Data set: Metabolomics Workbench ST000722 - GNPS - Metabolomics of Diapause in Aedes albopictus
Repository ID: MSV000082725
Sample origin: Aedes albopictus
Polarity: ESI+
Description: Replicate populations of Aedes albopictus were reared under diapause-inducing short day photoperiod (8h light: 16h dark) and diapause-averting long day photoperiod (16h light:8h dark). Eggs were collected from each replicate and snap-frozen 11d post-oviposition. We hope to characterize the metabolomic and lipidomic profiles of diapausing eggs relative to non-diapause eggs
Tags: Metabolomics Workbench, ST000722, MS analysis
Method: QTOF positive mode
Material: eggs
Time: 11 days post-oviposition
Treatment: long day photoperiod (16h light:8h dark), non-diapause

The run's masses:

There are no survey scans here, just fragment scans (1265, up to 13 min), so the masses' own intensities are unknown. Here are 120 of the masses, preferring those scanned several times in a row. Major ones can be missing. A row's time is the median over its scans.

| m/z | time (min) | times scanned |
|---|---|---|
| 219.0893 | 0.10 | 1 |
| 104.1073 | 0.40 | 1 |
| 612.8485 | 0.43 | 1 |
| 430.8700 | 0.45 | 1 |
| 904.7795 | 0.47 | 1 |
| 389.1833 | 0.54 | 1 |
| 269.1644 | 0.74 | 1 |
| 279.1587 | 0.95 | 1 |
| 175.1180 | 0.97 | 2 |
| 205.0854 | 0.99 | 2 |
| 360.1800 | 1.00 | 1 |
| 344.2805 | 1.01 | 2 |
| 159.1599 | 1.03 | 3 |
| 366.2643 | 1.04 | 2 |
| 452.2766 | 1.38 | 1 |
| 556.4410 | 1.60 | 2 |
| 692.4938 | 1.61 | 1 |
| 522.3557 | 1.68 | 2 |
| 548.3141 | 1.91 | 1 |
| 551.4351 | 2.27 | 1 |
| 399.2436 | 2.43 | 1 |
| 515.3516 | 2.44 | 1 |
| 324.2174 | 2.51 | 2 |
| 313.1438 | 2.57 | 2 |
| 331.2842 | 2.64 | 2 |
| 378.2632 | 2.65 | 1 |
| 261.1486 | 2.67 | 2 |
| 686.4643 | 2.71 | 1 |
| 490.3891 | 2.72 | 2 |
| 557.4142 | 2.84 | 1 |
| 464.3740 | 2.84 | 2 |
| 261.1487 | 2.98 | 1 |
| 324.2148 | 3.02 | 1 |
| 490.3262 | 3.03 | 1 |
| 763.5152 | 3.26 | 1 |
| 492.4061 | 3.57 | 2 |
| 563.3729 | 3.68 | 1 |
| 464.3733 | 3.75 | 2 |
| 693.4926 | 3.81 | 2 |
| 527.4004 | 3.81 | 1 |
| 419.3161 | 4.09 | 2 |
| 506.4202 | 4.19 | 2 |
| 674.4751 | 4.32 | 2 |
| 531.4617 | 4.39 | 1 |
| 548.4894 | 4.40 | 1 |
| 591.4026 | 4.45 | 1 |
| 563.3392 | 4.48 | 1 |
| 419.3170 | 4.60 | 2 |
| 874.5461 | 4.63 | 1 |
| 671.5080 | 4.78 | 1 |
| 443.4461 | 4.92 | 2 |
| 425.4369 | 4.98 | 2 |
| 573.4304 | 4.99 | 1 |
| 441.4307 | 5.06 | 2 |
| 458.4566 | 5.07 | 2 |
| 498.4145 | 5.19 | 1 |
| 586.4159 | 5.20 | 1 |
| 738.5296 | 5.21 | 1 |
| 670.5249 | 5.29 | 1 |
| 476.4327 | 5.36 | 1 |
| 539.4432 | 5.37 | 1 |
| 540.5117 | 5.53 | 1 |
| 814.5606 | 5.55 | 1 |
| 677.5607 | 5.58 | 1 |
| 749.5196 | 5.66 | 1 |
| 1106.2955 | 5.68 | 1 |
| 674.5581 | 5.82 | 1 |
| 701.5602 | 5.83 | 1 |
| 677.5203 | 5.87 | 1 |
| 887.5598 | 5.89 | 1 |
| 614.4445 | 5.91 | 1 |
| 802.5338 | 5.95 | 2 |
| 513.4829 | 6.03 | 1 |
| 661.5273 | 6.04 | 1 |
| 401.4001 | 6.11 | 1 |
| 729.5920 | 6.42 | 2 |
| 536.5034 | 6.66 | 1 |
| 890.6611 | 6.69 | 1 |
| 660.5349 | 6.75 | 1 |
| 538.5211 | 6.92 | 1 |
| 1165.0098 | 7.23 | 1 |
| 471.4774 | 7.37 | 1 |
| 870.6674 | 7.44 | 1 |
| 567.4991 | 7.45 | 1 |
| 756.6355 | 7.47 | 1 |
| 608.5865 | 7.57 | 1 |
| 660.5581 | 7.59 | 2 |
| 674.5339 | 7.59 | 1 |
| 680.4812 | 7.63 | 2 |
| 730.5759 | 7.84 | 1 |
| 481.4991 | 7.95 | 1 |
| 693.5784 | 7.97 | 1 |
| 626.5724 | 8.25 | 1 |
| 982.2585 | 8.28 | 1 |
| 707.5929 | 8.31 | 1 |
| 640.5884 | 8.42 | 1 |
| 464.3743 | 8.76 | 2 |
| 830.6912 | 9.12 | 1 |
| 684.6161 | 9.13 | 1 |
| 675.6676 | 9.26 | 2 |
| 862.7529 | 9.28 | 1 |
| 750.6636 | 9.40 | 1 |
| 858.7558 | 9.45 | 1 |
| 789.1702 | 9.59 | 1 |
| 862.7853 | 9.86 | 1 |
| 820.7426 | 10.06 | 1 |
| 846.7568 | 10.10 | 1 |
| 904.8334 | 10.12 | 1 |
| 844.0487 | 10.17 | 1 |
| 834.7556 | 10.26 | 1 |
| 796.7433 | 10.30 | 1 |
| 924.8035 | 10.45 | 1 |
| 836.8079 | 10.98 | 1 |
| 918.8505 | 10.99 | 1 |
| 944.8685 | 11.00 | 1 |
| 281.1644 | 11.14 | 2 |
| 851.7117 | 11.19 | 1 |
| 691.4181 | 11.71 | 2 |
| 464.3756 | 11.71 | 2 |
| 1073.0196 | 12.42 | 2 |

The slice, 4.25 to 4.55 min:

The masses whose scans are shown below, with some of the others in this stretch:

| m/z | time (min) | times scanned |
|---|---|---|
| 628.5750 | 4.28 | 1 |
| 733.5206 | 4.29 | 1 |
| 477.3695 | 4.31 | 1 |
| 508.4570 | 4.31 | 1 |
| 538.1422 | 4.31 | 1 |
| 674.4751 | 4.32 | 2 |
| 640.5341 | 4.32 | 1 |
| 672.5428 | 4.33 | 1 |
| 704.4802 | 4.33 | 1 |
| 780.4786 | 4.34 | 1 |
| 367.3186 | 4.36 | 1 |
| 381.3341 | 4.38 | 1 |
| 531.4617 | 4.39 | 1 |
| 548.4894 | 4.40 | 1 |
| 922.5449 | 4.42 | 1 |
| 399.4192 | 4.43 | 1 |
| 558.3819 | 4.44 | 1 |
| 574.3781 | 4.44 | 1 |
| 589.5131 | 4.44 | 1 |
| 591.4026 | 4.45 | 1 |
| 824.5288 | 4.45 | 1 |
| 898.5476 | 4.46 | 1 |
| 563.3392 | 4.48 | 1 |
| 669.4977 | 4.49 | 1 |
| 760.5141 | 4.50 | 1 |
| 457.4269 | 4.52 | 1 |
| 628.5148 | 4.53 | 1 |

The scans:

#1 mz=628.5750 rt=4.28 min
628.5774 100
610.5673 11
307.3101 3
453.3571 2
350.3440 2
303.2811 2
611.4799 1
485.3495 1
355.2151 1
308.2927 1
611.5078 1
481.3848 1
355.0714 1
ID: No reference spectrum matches. Tentative formulas, best first: C40H74N3O2+ 0.64. Top candidate: [M+H]+ of C40H73N3O2. If C40H74N3O2+: assigned ions: 610.5673 C40H72N3O+, 350.3440 C23H44NO+, 307.3101 C20H39N2+, 303.2811 C20H35N2+.

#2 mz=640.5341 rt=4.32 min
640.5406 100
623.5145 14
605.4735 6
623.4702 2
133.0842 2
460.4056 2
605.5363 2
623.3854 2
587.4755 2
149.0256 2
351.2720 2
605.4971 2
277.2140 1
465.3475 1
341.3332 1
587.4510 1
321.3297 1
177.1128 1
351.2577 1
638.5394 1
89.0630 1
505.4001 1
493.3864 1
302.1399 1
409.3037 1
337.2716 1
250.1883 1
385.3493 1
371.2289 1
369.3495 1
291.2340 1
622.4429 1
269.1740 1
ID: Ion formula probably C34H74NO9+. The call may need more than this one scan.

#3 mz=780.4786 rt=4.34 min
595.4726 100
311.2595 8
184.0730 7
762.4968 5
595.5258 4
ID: Lipid: PS 36:6 (C42H70NO10P, [M+H]+). Only the total of carbons and double bonds is known.

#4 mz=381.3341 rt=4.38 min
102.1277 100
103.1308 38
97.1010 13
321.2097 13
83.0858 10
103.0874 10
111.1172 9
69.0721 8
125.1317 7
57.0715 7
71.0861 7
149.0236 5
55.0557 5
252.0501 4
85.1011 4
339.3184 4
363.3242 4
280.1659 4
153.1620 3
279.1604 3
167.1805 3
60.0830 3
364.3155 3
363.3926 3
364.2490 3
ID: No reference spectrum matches. No formula scored well. By mass alone: 111.1172 C8H15+, 103.0874 C4H11N2O+, 102.1277 C6H16N+, 97.1010 C7H13+, 83.0858 C6H11+.

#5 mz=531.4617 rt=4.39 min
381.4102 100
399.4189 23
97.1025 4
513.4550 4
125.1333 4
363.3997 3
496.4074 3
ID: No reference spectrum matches. No formula scored well. Precursor loses C5H8O4 to 399.4189.

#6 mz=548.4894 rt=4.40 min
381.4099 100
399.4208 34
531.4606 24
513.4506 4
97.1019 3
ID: Ion C31H66NO6+; neutral C31H62O6, RDBE 1; structure open.

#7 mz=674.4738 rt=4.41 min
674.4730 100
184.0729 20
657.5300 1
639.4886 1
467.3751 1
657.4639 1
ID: phosphatidylcholine; PC 28:2; C36H68NO8P; [M+H]+. Only the total of carbons and double bonds is known.

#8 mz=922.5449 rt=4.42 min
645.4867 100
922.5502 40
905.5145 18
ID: [M+NH4]+ of PI 40:9, C49H77O13P (rule-based lipid annotation).

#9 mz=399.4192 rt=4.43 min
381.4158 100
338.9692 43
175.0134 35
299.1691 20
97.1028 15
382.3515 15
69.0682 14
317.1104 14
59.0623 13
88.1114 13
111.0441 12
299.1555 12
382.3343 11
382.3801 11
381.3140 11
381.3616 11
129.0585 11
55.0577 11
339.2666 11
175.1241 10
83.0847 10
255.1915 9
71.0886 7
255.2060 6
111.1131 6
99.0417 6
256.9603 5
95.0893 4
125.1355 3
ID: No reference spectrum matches. No formula scored well. By mass alone: 88.1114 C5H14N+, 83.0847 C6H11+.

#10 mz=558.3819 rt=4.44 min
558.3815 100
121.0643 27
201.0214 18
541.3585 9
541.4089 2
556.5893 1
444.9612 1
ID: Ion formula probably C30H56NO6S+.

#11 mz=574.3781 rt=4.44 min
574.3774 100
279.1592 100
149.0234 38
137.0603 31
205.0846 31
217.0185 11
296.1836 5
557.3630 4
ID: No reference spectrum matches. Tentative formulas, best first: C33H52NO7+ 0.11.

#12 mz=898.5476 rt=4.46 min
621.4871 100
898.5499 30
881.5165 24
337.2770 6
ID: Level 3: PI 38:7 | C47H77O13P | [M+NH4]+.

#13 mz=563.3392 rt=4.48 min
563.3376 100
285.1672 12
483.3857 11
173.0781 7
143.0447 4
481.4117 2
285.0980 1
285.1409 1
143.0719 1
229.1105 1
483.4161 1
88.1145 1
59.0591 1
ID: Ion formula probably C30H52NaO6S+. Another ion of the same compound would help confirm this.

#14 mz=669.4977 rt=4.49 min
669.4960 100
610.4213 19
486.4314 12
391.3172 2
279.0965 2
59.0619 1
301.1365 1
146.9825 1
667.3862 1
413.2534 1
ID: Tentatively the lipid SM 30:1;O2 (C35H71N2O6P, [M+Na]+).

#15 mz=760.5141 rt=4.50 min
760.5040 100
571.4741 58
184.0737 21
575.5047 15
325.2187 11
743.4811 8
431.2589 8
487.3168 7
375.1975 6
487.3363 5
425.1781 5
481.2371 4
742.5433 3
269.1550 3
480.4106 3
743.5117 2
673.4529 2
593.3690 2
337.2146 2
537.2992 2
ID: Ion formula C40H75NO10P+; adduct and structure open.

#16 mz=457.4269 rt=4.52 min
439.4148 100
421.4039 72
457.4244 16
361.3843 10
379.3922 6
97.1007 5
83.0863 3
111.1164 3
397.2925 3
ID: Ion formula C28H57O4+; adduct and structure open. Class: Fatty Acyls.

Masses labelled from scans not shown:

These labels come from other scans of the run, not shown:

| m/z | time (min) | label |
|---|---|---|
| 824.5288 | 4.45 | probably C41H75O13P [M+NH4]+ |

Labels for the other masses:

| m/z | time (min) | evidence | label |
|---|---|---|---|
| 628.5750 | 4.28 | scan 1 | no label |
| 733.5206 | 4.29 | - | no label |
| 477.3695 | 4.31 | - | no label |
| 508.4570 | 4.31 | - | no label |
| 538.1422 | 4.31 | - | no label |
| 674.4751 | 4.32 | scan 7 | PC 28:2, C36H68NO8P [M+H]+ |
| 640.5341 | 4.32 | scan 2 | tentatively C34H74NO9+ |
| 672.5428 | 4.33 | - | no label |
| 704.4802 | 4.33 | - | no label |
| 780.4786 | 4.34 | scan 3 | PS 36:6, C42H70NO10P [M+H]+ |
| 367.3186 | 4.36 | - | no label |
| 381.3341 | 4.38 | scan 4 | no label |
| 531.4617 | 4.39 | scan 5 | no label |
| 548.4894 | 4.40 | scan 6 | C31H66NO6+ |
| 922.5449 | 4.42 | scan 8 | PI 40:9, C49H77O13P [M+NH4]+ |
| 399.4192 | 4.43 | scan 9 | no label |
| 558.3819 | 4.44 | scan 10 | tentatively C30H56NO6S+ |
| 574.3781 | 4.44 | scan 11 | no label |
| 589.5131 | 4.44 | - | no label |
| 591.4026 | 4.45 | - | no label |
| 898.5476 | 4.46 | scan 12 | PI 38:7, C47H77O13P [M+NH4]+ |
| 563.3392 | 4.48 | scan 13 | tentatively C30H52NaO6S+ |
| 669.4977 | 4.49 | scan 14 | tentatively SM 30:1;O2, C35H71N2O6P [M+Na]+ |
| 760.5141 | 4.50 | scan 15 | C40H75NO10P+ |
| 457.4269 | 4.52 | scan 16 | C28H57O4+ |
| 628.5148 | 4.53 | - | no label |